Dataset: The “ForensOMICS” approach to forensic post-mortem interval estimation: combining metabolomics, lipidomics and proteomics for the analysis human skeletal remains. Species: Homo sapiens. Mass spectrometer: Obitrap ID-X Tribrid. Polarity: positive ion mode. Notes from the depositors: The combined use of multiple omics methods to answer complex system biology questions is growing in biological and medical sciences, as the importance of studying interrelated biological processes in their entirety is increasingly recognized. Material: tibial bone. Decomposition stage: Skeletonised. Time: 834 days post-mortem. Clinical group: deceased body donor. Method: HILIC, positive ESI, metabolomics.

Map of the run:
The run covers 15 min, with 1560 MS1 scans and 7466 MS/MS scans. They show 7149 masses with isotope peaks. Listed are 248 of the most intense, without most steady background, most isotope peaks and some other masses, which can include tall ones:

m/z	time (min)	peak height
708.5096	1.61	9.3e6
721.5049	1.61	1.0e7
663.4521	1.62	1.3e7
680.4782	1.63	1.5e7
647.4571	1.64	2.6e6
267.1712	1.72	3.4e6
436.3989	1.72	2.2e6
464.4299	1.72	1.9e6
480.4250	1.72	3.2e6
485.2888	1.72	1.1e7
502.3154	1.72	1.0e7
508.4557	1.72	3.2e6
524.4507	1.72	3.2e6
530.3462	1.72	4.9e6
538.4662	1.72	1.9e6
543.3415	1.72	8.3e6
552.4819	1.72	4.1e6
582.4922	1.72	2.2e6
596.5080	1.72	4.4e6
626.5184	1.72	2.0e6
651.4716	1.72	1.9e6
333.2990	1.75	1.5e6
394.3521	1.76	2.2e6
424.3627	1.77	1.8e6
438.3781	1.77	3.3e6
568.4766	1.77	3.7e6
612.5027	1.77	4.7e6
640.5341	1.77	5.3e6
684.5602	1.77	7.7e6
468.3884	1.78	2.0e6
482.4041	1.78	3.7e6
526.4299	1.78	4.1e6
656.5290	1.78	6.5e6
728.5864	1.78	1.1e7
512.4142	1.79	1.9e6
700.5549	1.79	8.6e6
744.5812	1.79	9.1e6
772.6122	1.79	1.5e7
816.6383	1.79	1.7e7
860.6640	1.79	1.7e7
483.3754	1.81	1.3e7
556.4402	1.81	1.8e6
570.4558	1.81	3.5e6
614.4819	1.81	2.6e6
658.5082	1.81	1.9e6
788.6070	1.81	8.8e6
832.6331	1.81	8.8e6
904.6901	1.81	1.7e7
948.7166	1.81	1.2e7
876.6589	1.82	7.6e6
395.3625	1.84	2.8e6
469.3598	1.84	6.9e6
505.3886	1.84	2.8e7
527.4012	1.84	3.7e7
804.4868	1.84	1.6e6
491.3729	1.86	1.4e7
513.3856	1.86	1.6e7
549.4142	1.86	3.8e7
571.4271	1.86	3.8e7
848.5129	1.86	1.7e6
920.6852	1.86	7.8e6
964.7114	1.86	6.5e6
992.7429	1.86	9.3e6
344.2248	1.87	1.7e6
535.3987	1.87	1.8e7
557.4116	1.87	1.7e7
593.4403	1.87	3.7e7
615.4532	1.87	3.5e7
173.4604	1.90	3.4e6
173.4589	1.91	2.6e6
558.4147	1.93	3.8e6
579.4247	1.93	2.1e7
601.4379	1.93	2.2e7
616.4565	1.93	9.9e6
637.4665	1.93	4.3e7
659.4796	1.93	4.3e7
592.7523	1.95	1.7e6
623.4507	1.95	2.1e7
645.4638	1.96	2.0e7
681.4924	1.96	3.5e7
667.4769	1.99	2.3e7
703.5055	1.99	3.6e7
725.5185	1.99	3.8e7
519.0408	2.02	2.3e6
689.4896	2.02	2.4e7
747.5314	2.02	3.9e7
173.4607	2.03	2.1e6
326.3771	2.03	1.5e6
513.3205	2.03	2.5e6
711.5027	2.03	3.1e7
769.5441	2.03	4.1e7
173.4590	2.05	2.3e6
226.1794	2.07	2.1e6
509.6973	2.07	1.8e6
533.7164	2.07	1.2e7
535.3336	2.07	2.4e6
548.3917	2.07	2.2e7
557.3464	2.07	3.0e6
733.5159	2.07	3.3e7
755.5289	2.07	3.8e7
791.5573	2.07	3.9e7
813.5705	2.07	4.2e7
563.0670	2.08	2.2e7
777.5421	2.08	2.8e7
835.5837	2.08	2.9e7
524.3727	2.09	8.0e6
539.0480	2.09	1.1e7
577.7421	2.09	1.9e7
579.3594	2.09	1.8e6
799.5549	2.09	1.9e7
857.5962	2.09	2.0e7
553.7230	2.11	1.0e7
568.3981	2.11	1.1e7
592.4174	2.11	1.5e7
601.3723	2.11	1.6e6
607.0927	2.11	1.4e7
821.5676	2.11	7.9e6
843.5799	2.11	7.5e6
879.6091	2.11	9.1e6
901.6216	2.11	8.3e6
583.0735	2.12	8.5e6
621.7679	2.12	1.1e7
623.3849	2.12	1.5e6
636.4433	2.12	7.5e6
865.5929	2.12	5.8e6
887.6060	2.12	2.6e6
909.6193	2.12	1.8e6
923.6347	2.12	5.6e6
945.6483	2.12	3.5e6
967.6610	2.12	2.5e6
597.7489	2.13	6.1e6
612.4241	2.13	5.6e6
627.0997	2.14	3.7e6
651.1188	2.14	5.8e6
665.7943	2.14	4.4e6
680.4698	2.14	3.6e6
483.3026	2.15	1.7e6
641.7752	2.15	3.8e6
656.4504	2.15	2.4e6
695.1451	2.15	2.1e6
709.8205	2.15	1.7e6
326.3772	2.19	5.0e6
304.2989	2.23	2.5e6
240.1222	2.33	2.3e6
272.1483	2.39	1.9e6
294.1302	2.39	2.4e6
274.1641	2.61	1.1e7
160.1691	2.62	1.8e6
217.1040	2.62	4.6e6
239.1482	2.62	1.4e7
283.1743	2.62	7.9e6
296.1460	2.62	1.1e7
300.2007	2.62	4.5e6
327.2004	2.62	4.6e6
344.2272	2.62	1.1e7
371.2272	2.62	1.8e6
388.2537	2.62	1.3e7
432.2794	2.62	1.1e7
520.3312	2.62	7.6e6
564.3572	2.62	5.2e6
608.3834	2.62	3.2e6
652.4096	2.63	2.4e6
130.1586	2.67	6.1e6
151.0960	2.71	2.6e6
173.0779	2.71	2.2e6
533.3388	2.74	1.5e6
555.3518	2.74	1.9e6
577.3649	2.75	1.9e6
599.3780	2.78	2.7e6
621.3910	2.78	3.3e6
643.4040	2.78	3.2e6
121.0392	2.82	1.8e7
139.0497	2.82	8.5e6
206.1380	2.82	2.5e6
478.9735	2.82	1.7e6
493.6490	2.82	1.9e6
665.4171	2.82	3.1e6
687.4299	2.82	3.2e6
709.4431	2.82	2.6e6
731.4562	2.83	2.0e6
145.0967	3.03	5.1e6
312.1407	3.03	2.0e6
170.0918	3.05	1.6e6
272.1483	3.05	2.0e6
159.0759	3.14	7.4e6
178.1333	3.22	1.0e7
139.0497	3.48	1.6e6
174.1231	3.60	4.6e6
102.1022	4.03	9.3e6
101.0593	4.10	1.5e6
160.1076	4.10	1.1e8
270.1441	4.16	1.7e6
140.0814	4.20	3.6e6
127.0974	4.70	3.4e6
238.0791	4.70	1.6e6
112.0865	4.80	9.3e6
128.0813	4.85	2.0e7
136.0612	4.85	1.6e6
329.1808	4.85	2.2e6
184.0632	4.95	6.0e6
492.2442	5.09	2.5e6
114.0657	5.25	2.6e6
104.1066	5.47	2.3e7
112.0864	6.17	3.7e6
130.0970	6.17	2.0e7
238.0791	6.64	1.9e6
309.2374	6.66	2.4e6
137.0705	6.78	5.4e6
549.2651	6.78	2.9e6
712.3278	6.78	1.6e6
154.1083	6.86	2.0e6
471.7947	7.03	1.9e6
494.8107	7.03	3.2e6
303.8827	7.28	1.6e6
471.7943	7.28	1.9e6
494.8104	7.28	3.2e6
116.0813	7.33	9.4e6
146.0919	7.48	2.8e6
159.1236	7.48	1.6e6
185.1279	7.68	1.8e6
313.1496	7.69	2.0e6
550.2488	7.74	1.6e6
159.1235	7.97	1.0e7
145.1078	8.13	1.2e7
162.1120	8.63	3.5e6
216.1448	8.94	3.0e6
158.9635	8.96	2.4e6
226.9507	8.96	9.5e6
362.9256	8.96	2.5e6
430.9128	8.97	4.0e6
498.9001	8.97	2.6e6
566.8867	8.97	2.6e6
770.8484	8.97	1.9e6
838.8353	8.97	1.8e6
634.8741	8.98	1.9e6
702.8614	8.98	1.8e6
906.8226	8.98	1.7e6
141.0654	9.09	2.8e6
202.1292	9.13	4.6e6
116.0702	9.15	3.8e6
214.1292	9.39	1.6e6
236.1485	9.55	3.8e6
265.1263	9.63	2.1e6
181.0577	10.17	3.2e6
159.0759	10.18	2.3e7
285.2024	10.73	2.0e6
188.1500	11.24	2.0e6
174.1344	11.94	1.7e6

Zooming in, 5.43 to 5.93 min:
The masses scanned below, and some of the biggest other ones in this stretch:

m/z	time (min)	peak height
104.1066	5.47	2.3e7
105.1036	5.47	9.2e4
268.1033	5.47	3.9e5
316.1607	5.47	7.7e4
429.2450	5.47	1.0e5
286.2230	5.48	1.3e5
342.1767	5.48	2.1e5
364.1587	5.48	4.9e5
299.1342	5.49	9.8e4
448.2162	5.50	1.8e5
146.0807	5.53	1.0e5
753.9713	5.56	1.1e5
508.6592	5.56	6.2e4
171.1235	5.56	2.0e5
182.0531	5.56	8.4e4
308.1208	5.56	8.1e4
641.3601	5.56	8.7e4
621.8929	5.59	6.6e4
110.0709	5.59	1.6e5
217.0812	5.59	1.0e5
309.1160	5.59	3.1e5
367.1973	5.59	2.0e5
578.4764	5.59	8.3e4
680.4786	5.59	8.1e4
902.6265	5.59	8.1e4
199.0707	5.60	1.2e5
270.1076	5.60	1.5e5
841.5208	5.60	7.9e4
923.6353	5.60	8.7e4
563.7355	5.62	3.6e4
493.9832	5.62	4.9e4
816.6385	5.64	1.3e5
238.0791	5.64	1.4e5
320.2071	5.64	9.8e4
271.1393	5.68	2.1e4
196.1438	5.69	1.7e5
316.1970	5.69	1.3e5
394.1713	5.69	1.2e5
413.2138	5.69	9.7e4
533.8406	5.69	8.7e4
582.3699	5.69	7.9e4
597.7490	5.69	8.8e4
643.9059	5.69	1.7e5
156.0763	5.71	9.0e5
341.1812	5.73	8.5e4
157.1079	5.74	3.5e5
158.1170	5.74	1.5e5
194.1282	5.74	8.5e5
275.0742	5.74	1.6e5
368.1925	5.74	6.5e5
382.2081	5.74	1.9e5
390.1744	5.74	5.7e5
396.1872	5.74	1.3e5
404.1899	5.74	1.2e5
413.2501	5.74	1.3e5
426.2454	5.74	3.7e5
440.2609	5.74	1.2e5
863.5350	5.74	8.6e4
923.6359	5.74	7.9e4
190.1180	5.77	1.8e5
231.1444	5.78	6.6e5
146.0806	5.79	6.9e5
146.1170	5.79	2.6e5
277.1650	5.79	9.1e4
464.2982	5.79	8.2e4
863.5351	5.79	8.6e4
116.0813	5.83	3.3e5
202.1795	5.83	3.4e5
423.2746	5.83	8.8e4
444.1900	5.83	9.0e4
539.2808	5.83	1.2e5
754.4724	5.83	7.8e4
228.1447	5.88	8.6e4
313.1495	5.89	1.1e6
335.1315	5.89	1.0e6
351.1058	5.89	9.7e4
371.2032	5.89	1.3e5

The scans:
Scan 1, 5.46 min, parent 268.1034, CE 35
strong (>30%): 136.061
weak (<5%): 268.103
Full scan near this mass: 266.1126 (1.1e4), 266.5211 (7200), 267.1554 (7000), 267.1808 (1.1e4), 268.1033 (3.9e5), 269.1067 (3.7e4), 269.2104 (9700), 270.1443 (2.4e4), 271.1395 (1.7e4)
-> [M+H]+ of C10H13N5O4; a weak lead is Adenosine, Nc1ncnc2c1ncn2C1OC(CO)C(O)C1O or something close to it. This scan alone may not settle the call.
Candidates for C10H13N5O4 [M+H]+, with the chance of each: Adenosine, Nc1ncnc2c1ncn2C1OC(CO)C(O)C1O, p=0.39 | 2-(hydroxymethyl)-5-(2-imino-1H-purin-9-yl)oxolane-3,4-diol, N=c1nc2c(c[nH]1)ncn2C1OC(CO)C(O)C1O, p=0.04 | none of these, p=0.57
Peaks: m/z 268.103 C10H14N5O4+ precursor | m/z 136.061 C5H6N5+

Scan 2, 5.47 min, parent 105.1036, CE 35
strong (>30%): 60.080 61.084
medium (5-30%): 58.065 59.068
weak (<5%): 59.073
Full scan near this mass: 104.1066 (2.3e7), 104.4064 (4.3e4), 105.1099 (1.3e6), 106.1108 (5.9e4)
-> Formula: undetermined. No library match. The spectrum may be mixed.

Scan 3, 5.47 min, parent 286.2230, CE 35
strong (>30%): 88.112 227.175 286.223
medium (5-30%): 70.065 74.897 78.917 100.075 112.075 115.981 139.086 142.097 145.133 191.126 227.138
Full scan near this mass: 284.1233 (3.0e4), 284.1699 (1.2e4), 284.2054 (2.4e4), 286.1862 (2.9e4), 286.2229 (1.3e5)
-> Formula: undetermined. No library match.

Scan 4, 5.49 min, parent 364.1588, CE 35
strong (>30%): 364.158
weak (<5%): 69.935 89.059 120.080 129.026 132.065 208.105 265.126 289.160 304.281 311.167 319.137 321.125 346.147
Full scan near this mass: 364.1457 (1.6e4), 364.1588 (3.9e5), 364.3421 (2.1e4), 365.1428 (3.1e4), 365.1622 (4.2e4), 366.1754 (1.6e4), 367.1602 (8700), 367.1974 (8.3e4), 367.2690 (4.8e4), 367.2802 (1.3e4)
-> Neutral losses: H2O to 346.147, CH3NO to 319.137. Formula: undetermined. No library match.

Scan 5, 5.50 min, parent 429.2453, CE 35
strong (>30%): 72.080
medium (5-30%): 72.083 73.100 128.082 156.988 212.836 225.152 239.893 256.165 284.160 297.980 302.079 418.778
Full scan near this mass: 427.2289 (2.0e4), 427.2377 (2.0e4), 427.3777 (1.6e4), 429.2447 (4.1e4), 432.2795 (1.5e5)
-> Formula: undetermined. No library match.

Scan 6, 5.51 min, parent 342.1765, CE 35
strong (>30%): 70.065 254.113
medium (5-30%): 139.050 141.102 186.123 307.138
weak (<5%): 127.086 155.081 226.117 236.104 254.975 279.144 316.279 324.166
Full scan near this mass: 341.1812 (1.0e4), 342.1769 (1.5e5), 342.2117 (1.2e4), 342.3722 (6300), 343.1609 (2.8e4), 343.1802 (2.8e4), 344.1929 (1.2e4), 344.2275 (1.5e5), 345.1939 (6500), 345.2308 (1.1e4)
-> Formula: undetermined. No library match.

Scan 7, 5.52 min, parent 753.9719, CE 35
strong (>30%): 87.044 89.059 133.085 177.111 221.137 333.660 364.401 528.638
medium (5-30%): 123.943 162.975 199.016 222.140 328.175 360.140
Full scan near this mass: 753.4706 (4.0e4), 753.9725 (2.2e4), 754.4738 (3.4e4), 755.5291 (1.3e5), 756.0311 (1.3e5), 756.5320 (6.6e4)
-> Formula: undetermined. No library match. The spectrum may be mixed.

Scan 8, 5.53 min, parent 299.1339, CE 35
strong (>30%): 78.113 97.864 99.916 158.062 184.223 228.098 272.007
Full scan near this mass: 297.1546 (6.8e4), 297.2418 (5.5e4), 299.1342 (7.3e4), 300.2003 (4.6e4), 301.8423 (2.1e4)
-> Ion formula probably C12H19N4O5+. This scan alone may not settle the call. Much of the strong signal is not assigned to this ion.

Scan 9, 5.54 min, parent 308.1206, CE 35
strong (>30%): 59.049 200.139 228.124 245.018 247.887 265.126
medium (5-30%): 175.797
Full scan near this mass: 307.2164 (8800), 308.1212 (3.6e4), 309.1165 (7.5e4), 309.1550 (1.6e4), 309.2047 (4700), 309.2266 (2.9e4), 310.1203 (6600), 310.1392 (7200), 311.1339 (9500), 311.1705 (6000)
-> Ion formula probably C12H19N3NaO5+. Another ion of the same compound would help confirm this.

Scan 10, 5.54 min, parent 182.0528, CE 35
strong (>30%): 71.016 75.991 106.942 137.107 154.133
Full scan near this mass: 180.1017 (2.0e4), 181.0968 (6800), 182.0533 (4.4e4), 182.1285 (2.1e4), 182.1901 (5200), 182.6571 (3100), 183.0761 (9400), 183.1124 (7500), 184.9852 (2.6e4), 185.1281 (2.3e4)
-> Ion formula probably C5H9N3NaO3+. Another ion of the same compound would help confirm this.

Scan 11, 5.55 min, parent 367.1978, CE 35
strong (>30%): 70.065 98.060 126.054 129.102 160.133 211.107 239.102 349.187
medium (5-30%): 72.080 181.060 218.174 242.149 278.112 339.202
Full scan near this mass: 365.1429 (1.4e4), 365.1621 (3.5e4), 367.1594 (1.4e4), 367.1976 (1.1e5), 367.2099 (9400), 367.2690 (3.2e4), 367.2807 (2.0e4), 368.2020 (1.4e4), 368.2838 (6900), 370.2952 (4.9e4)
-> C17H27N4O5+; most likely C17H26N4O5 as [M+H]+. No structure assigned.
Candidates for C17H26N4O5 [M+H]+, with the chance of each: O=CN1CCCC1C(=O)N1CC(O)CC1C(=O)NCC(=O)N1CCCC1 (in silico), p=0.19 | none of these, p=0.81
Peaks: m/z 278.112 C13H16N3O4+ (loss of C4H11NO) | m/z 242.149 C11H20N3O3+ | m/z 239.102 C11H15N2O4+ | m/z 218.174 C11H24NO3+ | m/z 211.107 C10H15N2O3+ | m/z 181.060 C8H9N2O3+ | m/z 160.133 C8H18NO2+ | m/z 129.102 C6H13N2O+ | m/z 126.054 C6H8NO2+ | m/z 98.060 C5H8NO+ | m/z 72.080 C4H10N+ | m/z 70.065 C4H8N+

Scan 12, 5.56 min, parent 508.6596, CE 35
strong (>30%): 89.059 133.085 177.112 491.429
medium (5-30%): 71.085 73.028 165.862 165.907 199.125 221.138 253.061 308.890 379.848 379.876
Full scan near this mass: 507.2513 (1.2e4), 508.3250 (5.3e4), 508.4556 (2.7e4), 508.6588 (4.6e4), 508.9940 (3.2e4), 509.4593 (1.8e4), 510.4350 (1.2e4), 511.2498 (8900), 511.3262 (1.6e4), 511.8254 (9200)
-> Formula: undetermined. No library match. The spectrum may be mixed.

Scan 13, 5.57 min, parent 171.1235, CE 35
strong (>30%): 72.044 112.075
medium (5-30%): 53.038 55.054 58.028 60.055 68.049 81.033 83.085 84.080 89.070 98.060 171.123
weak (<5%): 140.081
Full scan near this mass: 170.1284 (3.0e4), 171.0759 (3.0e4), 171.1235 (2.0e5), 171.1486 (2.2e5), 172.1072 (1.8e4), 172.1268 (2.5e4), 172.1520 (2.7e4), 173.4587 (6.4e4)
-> C7H15N4O+; most likely C7H14N4O as [M+H]+. No structure assigned. The spectrum may be mixed.
Peaks: m/z 171.123 C7H15N4O+ precursor | m/z 140.081 C6H10N3O+ (loss of CH5N) | m/z 112.075 C6H10NO+ (loss of CH5N3) | m/z 98.060 C5H8NO+ (loss of C2H7N3) | m/z 89.070 C3H9N2O+ (loss of C4H6N2) | m/z 84.080 C5H10N+ (loss of C2H5N3O) | m/z 81.033 C5H5O+ (loss of C2H10N4) | m/z 72.044 C3H6NO+ (loss of C4H9N3) | m/z 68.049 C4H6N+ | m/z 58.028 C2H4NO+ | m/z 55.054 C4H7+ | m/z 53.038 C4H5+

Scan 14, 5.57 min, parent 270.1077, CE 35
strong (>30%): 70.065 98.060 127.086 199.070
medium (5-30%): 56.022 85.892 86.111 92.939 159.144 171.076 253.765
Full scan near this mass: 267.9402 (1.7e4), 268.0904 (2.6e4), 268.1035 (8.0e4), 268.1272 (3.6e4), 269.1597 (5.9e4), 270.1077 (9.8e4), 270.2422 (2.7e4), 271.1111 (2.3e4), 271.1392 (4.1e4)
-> Ion formula probably C11H16N3O5+.
Peaks: m/z 199.070 C8H11N2O4+ (loss of C3H5NO) | m/z 171.076 C7H11N2O3+ (loss of C4H5NO2) | m/z 127.086 C6H11N2O+ | m/z 98.060 C5H8NO+ | m/z 70.065 C4H8N+

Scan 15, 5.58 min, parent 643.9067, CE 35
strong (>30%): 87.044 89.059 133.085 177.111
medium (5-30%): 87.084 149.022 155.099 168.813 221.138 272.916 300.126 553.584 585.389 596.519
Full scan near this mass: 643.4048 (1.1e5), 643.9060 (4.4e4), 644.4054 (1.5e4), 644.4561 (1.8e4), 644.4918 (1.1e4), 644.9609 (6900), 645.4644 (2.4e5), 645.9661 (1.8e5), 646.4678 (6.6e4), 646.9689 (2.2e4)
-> Formula: undetermined. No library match. The spectrum may be mixed.

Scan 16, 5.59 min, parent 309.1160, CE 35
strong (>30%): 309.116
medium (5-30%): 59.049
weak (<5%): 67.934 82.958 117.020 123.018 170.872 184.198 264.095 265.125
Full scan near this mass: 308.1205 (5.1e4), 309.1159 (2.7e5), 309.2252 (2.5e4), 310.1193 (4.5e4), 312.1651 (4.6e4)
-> Neutral losses: CO2 to 265.125, CH3NO to 264.095. Formula: undetermined. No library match.

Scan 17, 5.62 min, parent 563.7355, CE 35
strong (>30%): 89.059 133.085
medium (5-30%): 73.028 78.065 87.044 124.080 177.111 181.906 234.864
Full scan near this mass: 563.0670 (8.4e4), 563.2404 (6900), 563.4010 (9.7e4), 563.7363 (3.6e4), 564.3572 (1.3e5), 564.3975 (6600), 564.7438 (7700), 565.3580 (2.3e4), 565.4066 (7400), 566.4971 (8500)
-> Formula: undetermined. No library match. The spectrum may be mixed.

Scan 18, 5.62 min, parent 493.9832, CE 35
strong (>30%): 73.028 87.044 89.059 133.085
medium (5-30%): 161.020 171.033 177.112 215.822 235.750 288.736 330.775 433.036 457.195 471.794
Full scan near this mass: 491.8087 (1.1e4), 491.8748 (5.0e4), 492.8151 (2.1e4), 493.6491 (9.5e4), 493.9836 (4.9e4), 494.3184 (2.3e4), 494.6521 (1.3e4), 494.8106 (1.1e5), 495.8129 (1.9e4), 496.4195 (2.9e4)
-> Formula: undetermined. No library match. The spectrum may be mixed.

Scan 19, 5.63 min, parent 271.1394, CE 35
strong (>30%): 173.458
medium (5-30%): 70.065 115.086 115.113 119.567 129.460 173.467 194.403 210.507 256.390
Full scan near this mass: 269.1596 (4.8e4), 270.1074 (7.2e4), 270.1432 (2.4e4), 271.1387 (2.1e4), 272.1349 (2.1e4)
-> C11H19N4O4+; most likely C11H18N4O4 as [M+H]+. No structure assigned. Much of the strong signal is not assigned to this ion.

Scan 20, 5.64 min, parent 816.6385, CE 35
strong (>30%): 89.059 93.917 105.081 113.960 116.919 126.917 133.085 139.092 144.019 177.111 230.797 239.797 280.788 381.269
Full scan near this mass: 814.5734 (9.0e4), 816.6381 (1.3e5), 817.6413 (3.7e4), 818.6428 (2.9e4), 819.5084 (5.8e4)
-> Ion formula probably C42H90NO13+. Much of the strong signal is not assigned to this ion.

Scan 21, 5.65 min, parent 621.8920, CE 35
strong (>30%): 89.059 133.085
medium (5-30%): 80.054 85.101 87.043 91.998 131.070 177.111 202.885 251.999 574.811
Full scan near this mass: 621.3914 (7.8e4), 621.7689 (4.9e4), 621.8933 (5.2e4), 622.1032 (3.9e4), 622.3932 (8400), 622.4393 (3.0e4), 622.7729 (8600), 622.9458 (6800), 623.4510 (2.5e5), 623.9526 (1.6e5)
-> Formula: undetermined. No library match. The spectrum may be mixed.

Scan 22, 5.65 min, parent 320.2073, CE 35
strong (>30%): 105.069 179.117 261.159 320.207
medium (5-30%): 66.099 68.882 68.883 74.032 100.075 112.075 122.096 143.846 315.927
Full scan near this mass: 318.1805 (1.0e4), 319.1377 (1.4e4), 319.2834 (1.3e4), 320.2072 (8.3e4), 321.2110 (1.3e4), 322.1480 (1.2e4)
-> C16H26N5O2+; most likely C16H25N5O2 as [M+H]+. No structure assigned.
Candidates for C16H25N5O2 [M+H]+, with the chance of each: NC(N)=NCCCCC(=O)NCC(=O)NCCc1ccccc1 (in silico), p=0.16 | none of these, p=0.84
Peaks: m/z 320.207 C16H26N5O2+ precursor | m/z 261.159 C15H21N2O2+ (loss of CH5N3) | m/z 179.117 C10H15N2O+ | m/z 122.096 C8H12N+ | m/z 112.075 C6H10NO+ | m/z 105.069 C8H9+ | m/z 100.075 C5H10NO+

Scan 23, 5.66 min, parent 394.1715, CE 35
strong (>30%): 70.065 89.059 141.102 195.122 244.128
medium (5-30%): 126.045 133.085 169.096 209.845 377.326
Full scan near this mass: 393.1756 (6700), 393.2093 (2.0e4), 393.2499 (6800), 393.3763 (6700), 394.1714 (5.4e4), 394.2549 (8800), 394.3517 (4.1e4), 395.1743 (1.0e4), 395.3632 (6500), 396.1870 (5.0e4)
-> Formula: undetermined. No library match.

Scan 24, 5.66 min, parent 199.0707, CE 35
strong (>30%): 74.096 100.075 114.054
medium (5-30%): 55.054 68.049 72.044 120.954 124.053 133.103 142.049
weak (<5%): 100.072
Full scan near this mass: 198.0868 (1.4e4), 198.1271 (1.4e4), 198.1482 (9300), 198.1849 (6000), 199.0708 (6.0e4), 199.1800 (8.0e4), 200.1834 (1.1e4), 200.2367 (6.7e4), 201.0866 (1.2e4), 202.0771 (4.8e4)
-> The ion is C8H11N2O4+. This scan alone may not settle the call. The spectrum may be mixed.
Peaks: m/z 142.049 C6H8NO3+ (loss of C2H3NO) | m/z 114.054 C5H8NO2+ (loss of C3H3NO2) | m/z 100.075 C5H10NO+ (loss of C3HNO3) | m/z 72.044 C3H6NO+ | m/z 68.049 C4H6N+ | m/z 55.054 C4H7+

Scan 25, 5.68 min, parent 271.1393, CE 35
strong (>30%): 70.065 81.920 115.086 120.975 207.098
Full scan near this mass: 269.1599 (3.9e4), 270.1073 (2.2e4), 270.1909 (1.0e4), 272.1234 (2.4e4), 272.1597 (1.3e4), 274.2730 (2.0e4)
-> C11H19N4O4+; most likely C11H18N4O4 as [M+H]+. No structure assigned.
Candidates for C11H18N4O4 [M+H]+, with the chance of each: C=C(N)C(=O)NC(CO)C(=O)N1CCCC1C(N)=O (in silico), p=0.17 | CCC1NC(=O)CNC(=O)CNC(=O)C(C)NC1=O (in silico), p=0.03 | none of these, p=0.80
Peaks: m/z 115.086 C5H11N2O+ | m/z 70.065 C4H8N+

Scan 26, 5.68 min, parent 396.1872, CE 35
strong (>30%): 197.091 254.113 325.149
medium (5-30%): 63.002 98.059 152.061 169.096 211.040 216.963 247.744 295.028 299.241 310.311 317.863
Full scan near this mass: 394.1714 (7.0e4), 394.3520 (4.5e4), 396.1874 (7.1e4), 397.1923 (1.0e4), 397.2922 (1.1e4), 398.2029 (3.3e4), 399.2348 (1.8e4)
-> Formula: undetermined. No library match.

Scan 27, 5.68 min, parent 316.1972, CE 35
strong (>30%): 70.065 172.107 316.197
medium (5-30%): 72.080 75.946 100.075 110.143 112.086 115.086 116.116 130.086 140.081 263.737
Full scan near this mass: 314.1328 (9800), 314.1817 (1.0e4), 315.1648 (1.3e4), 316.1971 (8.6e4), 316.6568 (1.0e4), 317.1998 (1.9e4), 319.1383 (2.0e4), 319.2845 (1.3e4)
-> Formula: undetermined. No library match.

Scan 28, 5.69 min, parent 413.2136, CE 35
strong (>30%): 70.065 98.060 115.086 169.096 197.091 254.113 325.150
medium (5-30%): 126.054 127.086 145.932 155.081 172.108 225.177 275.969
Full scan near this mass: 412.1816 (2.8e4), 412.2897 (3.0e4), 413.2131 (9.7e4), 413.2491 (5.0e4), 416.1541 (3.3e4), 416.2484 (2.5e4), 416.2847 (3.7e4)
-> Ion formula probably C17H29N6O6+.
Candidates for C17H28N6O6 [M+H]+, with the chance of each: CC(NC(=O)C(C)NC(=O)CNC(=O)C(C)NC(=O)C1CCCN1C=O)C(N)=O (in silico), p=0.20 | none of these, p=0.80
Peaks: m/z 325.150 C14H21N4O5+ (loss of C3H8N2O) | m/z 254.113 C11H16N3O4+ | m/z 197.091 C9H13N2O3+ | m/z 172.108 C7H14N3O2+ | m/z 169.096 C8H13N2O2+ | m/z 155.081 C7H11N2O2+ | m/z 127.086 C6H11N2O+ | m/z 126.054 C6H8NO2+ | m/z 115.086 C5H11N2O+ | m/z 98.060 C5H8NO+ | m/z 70.065 C4H8N+

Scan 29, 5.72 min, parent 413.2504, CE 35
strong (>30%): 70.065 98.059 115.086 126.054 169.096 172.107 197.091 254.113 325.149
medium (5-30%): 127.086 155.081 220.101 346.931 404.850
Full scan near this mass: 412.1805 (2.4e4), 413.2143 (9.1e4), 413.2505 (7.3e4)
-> Formula: undetermined. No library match. The spectrum may be mixed.

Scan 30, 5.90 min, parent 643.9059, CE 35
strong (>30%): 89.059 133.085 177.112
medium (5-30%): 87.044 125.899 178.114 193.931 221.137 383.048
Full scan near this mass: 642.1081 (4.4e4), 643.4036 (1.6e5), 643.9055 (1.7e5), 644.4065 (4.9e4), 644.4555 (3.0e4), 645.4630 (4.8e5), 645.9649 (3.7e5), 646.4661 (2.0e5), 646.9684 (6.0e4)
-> Formula: undetermined. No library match. The spectrum may be mixed.

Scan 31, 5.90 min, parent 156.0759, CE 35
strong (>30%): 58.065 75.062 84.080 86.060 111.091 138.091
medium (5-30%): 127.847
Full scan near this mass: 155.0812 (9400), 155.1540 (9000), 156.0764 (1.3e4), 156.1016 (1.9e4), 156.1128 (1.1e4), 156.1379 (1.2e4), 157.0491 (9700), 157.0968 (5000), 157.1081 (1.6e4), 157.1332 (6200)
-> The ion is C6H10N3O2+. The spectrum may be mixed.

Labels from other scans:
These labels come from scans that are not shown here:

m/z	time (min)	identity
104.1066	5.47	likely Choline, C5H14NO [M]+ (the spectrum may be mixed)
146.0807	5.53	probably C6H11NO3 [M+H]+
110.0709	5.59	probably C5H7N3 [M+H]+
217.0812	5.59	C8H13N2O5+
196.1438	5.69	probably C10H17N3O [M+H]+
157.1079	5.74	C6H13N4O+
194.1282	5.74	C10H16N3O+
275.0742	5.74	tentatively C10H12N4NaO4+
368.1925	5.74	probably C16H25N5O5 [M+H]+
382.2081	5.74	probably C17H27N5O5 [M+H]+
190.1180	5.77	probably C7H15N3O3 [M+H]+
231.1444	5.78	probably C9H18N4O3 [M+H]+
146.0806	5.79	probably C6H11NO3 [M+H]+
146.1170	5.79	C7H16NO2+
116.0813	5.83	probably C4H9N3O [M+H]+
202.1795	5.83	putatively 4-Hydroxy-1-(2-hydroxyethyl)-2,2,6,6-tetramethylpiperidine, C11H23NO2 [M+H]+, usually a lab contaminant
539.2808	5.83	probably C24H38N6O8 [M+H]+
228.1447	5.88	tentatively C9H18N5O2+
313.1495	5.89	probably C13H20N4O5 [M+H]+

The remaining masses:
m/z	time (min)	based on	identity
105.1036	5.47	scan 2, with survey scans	probably an isotope peak of 104.1066
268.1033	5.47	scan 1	tentatively Adenosine or an isomer, C10H13N5O4 [M+H]+
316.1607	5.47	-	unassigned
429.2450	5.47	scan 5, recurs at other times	unassigned (perhaps background, or a peak's tail)
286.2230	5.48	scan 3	unassigned
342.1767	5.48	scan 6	unassigned
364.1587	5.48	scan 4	unassigned
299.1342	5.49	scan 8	tentatively C12H19N4O5+ (the spectrum may be mixed)
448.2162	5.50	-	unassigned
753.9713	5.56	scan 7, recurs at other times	unassigned (perhaps background, or a peak's tail)
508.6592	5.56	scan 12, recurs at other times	unassigned (perhaps background, or a peak's tail)
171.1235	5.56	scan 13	probably C7H14N4O [M+H]+ (the spectrum may be mixed)
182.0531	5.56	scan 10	tentatively C5H9N3NaO3+
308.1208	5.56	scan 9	tentatively C12H19N3NaO5+
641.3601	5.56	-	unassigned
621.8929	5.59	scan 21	unassigned
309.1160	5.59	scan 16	unassigned
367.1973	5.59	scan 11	probably C17H26N4O5 [M+H]+
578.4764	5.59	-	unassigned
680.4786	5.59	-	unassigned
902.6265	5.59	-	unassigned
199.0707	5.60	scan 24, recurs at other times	probably C8H11N2O4+ (the spectrum may be mixed) (perhaps background, or a peak's tail)
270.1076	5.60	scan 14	tentatively C11H16N3O5+
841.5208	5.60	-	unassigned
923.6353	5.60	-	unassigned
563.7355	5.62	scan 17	unassigned
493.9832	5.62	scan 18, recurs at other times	unassigned (perhaps background, or a peak's tail)
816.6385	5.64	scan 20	tentatively C42H90NO13+ (the spectrum may be mixed)
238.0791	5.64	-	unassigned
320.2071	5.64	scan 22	probably C16H25N5O2 [M+H]+
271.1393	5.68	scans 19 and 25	probably C11H18N4O4 [M+H]+ (the spectrum may be mixed)
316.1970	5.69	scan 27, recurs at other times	unassigned (perhaps background, or a peak's tail)
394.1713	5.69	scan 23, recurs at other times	unassigned (perhaps background, or a peak's tail)
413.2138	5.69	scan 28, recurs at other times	tentatively C17H29N6O6+ (perhaps background, or a peak's tail)
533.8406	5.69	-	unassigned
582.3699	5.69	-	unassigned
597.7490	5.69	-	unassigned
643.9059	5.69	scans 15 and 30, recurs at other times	unassigned (perhaps background, or a peak's tail)
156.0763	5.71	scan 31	probably C6H10N3O2+ (the spectrum may be mixed)
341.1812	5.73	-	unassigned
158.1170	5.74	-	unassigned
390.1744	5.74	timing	probably [M+Na]+ of the molecule that gives 368.1925 (C16H25N5O5)
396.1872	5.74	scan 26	unassigned
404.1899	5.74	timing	probably [M+Na]+ of the molecule that gives 382.2081 (C17H27N5O5)
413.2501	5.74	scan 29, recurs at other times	unassigned (perhaps background, or a peak's tail)
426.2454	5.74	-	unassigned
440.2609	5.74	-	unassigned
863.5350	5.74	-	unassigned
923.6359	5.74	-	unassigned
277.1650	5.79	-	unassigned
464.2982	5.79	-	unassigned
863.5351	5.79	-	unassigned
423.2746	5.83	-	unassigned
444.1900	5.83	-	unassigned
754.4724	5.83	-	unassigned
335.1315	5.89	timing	probably [M+Na]+ of the molecule that gives 313.1495 (C13H20N4O5)
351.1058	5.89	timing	probably [M+K]+ of the molecule that gives 313.1495 (C13H20N4O5)
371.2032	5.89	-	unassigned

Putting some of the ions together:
- At 5.74 min, 2 masses probably come from one molecule, C16H25N5O5: 368.1925 [M+H]+ and 390.1744 [M+Na]+.
- At 5.74 min, 2 masses probably come from one molecule, C17H27N5O5: 382.2081 [M+H]+ and 404.1899 [M+Na]+.
- At 5.89 min, 3 masses probably come from one molecule, C13H20N4O5: 313.1495 [M+H]+, 335.1315 [M+Na]+ and 351.1058 [M+K]+.